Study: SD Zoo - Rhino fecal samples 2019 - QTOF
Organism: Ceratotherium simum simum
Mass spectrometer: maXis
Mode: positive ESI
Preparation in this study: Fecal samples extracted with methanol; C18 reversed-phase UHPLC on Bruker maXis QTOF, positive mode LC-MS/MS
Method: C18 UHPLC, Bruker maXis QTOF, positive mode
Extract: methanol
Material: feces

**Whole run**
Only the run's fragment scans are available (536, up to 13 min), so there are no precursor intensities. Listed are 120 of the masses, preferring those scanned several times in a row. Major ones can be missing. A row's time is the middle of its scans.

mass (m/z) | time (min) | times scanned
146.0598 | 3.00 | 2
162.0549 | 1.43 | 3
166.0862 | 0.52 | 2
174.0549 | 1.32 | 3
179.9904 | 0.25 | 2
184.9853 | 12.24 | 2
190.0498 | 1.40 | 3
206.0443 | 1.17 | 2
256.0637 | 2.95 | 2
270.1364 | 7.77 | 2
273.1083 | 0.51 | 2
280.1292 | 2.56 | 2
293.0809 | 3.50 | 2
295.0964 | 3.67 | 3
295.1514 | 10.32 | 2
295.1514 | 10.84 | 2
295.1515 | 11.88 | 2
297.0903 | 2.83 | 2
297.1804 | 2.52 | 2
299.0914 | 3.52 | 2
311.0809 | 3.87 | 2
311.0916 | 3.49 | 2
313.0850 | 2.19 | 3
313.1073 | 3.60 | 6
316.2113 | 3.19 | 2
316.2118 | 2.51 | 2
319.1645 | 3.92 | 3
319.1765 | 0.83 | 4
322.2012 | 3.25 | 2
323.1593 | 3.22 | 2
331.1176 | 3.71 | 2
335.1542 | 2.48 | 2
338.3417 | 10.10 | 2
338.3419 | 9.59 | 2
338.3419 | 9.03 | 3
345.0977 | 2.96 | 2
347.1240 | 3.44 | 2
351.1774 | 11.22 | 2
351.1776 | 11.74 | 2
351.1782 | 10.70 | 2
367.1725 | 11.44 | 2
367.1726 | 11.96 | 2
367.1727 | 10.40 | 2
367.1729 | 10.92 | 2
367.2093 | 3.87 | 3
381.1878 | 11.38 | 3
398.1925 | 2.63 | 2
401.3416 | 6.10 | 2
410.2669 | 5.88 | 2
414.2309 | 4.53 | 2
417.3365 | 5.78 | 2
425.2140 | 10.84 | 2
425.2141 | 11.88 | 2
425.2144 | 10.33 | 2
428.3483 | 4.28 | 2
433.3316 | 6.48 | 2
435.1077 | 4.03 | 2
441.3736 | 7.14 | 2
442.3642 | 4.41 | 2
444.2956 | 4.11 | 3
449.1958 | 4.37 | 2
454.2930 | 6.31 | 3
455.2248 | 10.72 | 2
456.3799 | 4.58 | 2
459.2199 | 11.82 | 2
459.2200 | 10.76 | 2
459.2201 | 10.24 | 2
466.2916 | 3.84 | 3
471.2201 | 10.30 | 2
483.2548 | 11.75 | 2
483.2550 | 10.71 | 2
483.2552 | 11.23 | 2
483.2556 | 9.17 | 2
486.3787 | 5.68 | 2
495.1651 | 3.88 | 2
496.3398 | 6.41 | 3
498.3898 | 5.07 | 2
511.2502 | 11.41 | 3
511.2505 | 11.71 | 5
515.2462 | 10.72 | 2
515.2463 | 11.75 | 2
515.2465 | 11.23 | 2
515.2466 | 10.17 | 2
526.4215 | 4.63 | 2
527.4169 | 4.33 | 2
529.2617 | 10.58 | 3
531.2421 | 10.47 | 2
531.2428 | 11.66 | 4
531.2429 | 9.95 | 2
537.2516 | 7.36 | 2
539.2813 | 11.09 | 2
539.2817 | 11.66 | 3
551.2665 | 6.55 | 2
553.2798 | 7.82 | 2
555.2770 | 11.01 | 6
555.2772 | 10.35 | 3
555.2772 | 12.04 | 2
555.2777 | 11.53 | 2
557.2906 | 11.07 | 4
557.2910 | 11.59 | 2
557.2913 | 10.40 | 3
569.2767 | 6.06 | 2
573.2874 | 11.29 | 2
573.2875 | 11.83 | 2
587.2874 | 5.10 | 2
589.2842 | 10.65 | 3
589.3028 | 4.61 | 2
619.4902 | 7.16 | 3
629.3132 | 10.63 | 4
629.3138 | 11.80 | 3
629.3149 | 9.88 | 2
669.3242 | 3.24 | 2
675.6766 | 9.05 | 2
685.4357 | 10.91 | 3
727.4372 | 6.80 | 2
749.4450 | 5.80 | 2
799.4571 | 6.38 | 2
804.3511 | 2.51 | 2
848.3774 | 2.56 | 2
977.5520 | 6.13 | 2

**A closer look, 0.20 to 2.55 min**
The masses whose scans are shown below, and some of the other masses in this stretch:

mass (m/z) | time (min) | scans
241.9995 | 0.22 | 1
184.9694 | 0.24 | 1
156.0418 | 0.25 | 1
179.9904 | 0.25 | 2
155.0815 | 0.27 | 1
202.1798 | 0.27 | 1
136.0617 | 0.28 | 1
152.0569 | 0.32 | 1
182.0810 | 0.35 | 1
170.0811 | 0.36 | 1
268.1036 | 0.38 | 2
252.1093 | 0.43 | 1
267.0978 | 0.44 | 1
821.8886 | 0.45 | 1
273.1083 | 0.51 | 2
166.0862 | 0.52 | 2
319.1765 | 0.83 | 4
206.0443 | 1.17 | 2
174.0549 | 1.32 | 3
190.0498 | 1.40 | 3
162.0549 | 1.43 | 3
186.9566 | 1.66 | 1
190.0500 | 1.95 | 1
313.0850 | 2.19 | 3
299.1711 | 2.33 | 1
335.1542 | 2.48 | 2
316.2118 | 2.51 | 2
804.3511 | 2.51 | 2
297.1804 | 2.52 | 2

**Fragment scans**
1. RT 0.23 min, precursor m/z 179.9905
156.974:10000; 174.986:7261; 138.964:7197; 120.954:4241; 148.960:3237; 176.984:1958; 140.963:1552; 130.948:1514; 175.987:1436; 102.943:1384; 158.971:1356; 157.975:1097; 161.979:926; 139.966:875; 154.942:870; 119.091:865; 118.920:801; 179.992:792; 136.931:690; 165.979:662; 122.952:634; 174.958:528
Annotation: Likely inorganic or metal-containing ion. Confidence 0.80.

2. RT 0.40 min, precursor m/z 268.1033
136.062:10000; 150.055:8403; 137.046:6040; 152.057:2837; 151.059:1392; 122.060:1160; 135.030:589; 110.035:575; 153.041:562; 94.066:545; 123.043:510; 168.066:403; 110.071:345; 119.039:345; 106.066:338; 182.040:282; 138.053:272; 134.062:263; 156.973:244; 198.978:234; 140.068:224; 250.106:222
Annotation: Tentatively Adenosine, Nc1ncnc2c1ncn2C1OC(CO)C(O)C1O (C10H13N5O4, [M+H]+). Confidence 0.64. Class: Purine nucleosides.
Chance of each structure for C10H13N5O4 [M+H]+: Adenosine, Nc1ncnc2c1ncn2C1OC(CO)C(O)C1O: 64%; 2'-Deoxyguanosine, N=c1nc(O)c2ncn(C3CC(O)C(CO)O3)c2[nH]1: 3%; none of these: 33%
Peak formulas, by exact mass: m/z 94.066 C6H8N+; m/z 110.035 C4H4N3O+; m/z 122.060 C7H8NO+; m/z 135.030 C5H3N4O+; m/z 136.062 C5H6N5+; m/z 150.055 C8H8NO2+; m/z 152.057 C5H6N5O+; m/z 153.041 C5H5N4O2+; m/z 168.066 C8H10NO3+

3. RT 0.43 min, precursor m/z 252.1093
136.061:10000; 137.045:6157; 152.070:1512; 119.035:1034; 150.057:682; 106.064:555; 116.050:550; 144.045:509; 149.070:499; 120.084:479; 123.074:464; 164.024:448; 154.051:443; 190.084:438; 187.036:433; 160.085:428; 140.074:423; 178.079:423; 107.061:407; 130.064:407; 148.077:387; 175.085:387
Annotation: Likely formula C10H13N5O3 ([M+H]+, ion C10H14N5O3+). Confidence 0.95.
Peak formulas, by exact mass: m/z 107.061 C6H7N2+; m/z 116.050 C8H6N+; m/z 119.035 C5H3N4+; m/z 136.061 C5H6N5+; m/z 152.070 C8H10NO2+

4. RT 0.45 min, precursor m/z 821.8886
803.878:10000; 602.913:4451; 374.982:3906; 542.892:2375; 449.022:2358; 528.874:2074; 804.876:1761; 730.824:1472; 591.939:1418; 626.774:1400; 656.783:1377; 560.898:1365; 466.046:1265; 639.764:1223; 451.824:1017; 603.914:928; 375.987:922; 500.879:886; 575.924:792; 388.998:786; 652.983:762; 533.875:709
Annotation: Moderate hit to Iohexol, CC(=O)N(CC(O)CO)c1c(I)c(C(=O)NCC(O)CO)c(I)c(C(=O)NCC(O)CO)c1I; C19H26I3N3O9 as [M+H]+. The formula is firmer than the structure. Compound class: Benzenoids > Benzene and substituted derivatives.

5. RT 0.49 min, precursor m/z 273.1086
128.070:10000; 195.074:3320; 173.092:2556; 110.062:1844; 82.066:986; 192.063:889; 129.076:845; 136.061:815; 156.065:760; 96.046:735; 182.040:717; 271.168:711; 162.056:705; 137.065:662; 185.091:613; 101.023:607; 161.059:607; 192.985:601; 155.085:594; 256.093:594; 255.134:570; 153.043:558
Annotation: Low-mass fragments fit 173.092 C7H13N2O3+, 101.023 C4H5O3+.

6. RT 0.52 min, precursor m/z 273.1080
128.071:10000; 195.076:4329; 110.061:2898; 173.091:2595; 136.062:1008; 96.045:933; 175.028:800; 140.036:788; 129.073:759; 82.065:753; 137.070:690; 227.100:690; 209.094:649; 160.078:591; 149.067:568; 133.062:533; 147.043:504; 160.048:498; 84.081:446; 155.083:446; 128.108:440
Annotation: Tentative composition C11H17N2O6+. Confidence 0.73. Class: Carboxylic acids and derivatives.
Peak formulas, by exact mass: m/z 82.065 C5H8N+; m/z 84.081 C5H10N+; m/z 96.045 C5H6NO+; m/z 128.071 C6H10NO2+; m/z 195.076 C9H11N2O3+ (loss of C2H6O3)

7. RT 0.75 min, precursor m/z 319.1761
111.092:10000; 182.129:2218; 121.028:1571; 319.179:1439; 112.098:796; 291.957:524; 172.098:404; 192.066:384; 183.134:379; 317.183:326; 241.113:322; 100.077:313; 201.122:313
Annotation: Candidate ion formulas, none certain: C16H23N4O3+, score 0.32. Low-mass fragments fit 111.092 C6H11N2+.

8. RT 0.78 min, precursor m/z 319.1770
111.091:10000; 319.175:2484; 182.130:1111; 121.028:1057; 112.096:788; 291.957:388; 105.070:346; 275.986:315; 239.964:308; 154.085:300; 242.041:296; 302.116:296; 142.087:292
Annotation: Candidate ion formulas, none certain: C16H23N4O3+, score 0.24. Low-mass fragments fit 111.091 C6H11N2+.

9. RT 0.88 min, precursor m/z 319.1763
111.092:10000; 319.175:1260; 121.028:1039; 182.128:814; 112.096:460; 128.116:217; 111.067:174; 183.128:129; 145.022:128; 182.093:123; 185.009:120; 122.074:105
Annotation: Candidate ion formulas, none certain: C16H23N4O3+, score 0.85. Top candidate: [M+H]+ of C16H22N4O3. Under C16H23N4O3+: assigned product ions: 182.128 C9H16N3O+, 121.028 C7H5O2+, 111.092 C6H11N2+.

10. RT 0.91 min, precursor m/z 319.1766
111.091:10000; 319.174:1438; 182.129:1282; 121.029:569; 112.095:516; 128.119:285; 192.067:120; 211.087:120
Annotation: Candidate ion formulas, none certain: C16H23N4O3+, score 0.85. Top candidate: [M+H]+ of C16H22N4O3. Under C16H23N4O3+: fragment formulas: 182.129 C9H16N3O+, 121.029 C7H5O2+, 111.091 C6H11N2+.

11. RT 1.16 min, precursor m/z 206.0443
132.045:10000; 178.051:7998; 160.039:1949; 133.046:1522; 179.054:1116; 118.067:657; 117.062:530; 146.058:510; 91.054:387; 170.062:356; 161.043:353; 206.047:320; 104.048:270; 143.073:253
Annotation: Likely formula C10H7NO4 ([M+H]+, ion C10H8NO4+). This scan alone may not settle the call. Confidence 0.87.
Chance of each structure for C10H7NO4 [M+H]+: xanthurenic acid, O=C(O)c1cc(O)c2cccc(O)c2n1: 19%; none of these: 81%
Peak formulas, by exact mass: m/z 132.045 C8H6NO+ (loss of C2H2O3); m/z 160.039 C9H6NO2+ (loss of CH2O2); m/z 178.051 C9H8NO3+ (loss of CO); m/z 206.047 precursor

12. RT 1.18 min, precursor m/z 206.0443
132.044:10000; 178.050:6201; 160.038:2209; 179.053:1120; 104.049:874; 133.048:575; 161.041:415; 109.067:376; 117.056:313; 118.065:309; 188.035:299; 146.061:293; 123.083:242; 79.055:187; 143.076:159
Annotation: xanthurenic acid, C10H7NO4, [M+H]+, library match (level 2). SMILES O=C(O)c1cc(=O)c2cccc(O)c2[nH]1. Class: Quinolines and derivatives.
Peak formulas, by exact mass: m/z 104.049 C7H6N+; m/z 132.044 C8H6NO+ (loss of C2H2O3); m/z 160.038 C9H6NO2+ (loss of CH2O2); m/z 178.050 C9H8NO3+ (loss of CO)

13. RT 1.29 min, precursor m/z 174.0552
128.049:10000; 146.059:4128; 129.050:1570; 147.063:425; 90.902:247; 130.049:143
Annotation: Tentatively 2-quinolinecarboxylic acid, O=C(O)c1ccc2ccccc2n1 (C10H7NO2, [M+H]+). Confidence 0.64.
Chance of each structure for C10H7NO2 [M+H]+: 2-quinolinecarboxylic acid, O=C(O)c1ccc2ccccc2n1: 64%; none of these: 36%
Peak formulas, by exact mass: m/z 128.049 C9H6N+ (loss of CH2O2); m/z 146.059 C9H8NO+ (loss of CO)

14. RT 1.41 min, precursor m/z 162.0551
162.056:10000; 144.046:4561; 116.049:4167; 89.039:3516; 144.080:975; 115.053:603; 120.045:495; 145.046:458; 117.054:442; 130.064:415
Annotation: Composition C9H8NO2+; not identified further. Confidence 0.98. Class: Quinolines and derivatives. This scan alone may not settle the call.
Peak formulas, by exact mass: m/z 89.039 C7H5+ (loss of C2H3NO2); m/z 116.049 C8H6N+ (loss of CH2O2); m/z 120.045 C7H6NO+ (loss of C2H2O); m/z 162.056 precursor

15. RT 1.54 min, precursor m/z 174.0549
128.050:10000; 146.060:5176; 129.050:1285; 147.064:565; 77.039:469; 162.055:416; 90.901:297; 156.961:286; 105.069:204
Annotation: Tentatively 2-quinolinecarboxylic acid, O=C(O)c1ccc2ccccc2n1 (C10H7NO2, [M+H]+). Confidence 0.64.
Chance of each structure for C10H7NO2 [M+H]+: 2-quinolinecarboxylic acid, O=C(O)c1ccc2ccccc2n1: 64%; none of these: 36%
Peak formulas, by exact mass: m/z 77.039 C6H5+ (loss of C4H3NO2); m/z 128.050 C9H6N+ (loss of CH2O2); m/z 146.060 C9H8NO+ (loss of CO)

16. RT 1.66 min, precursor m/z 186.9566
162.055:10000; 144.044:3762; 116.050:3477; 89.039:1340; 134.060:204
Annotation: No annotation.

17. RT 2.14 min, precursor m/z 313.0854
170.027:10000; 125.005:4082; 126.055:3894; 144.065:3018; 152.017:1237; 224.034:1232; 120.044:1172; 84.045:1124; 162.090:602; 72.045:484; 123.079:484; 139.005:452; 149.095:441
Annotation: Tentative composition C13H17N2O5S+. Confidence 0.51.
Peak formulas, by exact mass: m/z 72.045 C3H6NO+; m/z 84.045 C4H6NO+; m/z 120.044 C7H6NO+; m/z 125.005 C6H5OS+; m/z 126.055 C6H8NO2+; m/z 144.065 C6H10NO3+; m/z 149.095 C10H13O+; m/z 152.017 C7H6NOS+; m/z 162.090 C10H12NO+; m/z 170.027 C7H8NO2S+

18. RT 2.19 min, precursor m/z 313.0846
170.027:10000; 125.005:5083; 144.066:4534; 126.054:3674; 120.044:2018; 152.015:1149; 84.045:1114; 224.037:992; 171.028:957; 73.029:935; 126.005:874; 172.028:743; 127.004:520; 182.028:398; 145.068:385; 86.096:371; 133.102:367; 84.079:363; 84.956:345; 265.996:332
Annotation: Tentative composition C13H17N2O5S+. Confidence 0.51.
Peak formulas, by exact mass: m/z 84.045 C4H6NO+; m/z 120.044 C7H6NO+; m/z 125.005 C6H5OS+; m/z 126.054 C6H8NO2+; m/z 144.066 C6H10NO3+; m/z 170.027 C7H8NO2S+; m/z 172.028 C3H10NO5S+; m/z 224.037 C10H10NO3S+ (loss of C3H7NO2)

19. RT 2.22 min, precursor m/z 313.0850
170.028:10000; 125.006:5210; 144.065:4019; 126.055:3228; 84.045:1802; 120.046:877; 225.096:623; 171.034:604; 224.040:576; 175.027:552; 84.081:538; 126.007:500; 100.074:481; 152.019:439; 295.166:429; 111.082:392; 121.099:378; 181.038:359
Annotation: Tentative composition C13H17N2O5S+. Confidence 0.51.
Peak formulas, by exact mass: m/z 84.045 C4H6NO+; m/z 84.081 C5H10N+; m/z 125.006 C6H5OS+; m/z 126.055 C6H8NO2+; m/z 144.065 C6H10NO3+; m/z 170.028 C7H8NO2S+

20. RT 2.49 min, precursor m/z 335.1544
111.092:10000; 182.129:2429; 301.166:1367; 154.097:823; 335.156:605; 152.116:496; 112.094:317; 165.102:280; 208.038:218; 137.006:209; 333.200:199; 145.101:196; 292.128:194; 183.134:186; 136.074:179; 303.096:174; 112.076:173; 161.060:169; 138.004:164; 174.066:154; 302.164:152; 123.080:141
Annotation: Neutral losses: H2S to 301.166. Low-mass fragments fit 154.097 C7H12N3O+, 111.092 C6H11N2+.

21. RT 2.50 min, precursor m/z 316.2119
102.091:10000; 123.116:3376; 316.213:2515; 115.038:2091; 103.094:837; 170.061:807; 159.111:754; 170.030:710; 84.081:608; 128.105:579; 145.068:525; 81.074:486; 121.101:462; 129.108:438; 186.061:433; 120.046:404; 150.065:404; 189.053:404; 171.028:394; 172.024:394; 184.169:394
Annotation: Likely formula C16H29NO5 ([M+H]+, ion C16H30NO5+). Confidence 0.90. Class: Fatty Acyls. This scan alone may not settle the call.
Chance of each structure for C16H29NO5 [M+H]+: COC(=O)CCC(=O)OCCN1C(C)(C)CC(O)CC1(C)C: 9%; CC1(C)CC(OC(=O)CCCC(=O)O)CC(C)(C)N1CCO (in silico): 3%; COC(=O)CCC(=O)OC1CC(C)(C)N(CCO)C(C)(C)C1 (in silico): 3%; none of these: 85%
Peak formulas, by exact mass: m/z 84.081 C5H10N+; m/z 102.091 C5H12NO+; m/z 115.038 C5H7O3+; m/z 121.101 C9H13+; m/z 316.213 precursor

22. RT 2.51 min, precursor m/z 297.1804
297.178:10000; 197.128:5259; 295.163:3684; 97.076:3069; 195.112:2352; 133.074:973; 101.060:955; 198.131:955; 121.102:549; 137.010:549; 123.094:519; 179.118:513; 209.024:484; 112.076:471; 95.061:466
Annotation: Low-mass fragments fit 112.076 C6H10NO+, 101.060 C5H9O2+, 97.076 C5H9N2+, 95.061 C5H7N2+.

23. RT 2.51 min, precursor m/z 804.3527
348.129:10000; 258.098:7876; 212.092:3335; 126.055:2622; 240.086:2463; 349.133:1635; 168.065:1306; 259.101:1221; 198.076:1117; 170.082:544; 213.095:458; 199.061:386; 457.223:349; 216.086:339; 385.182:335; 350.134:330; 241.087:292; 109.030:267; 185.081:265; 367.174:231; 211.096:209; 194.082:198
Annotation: Low-mass fragments fit 170.082 C8H12NO3+, 126.055 C6H8NO2+.

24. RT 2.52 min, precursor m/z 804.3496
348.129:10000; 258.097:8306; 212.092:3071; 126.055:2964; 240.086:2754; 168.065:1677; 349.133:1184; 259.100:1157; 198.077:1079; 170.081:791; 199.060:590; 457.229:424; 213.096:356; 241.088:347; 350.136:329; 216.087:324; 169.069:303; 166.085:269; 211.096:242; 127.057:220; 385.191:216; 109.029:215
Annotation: Low-mass fragments fit 170.081 C8H12NO3+, 126.055 C6H8NO2+.

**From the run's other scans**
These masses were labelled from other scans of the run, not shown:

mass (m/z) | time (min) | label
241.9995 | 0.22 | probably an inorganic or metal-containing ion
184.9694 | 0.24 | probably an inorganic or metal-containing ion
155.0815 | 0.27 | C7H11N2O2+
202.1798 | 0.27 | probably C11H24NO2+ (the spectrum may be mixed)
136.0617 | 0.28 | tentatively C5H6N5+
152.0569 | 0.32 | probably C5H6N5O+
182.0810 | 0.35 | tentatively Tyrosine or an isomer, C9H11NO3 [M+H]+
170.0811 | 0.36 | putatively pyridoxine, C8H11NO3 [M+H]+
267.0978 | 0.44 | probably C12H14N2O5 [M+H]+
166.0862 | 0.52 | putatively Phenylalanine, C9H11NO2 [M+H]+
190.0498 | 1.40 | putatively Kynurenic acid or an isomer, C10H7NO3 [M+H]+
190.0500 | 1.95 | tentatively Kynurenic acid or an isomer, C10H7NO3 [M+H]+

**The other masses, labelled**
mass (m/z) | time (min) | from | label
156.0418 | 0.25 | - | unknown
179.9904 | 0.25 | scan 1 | probably an inorganic or metal-containing ion
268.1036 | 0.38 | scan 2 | tentatively Adenosine, C10H13N5O4 [M+H]+
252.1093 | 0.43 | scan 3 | probably C10H13N5O3 [M+H]+
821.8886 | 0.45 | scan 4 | tentatively Iohexol or an isomer, C19H26I3N3O9 [M+H]+
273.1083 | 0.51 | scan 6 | tentatively C11H17N2O6+
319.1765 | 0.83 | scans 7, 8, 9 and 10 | unknown
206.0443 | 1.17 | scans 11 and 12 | putatively xanthurenic acid, C10H7NO4 [M+H]+
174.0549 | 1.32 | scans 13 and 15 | tentatively 2-quinolinecarboxylic acid, C10H7NO2 [M+H]+
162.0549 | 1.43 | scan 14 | probably C9H8NO2+
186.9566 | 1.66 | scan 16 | unknown
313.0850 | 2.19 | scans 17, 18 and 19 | tentatively C13H17N2O5S+
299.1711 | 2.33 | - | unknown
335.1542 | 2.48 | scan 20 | unknown
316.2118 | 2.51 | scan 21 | probably C16H29NO5 [M+H]+
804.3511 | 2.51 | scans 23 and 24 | unknown
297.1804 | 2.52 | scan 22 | unknown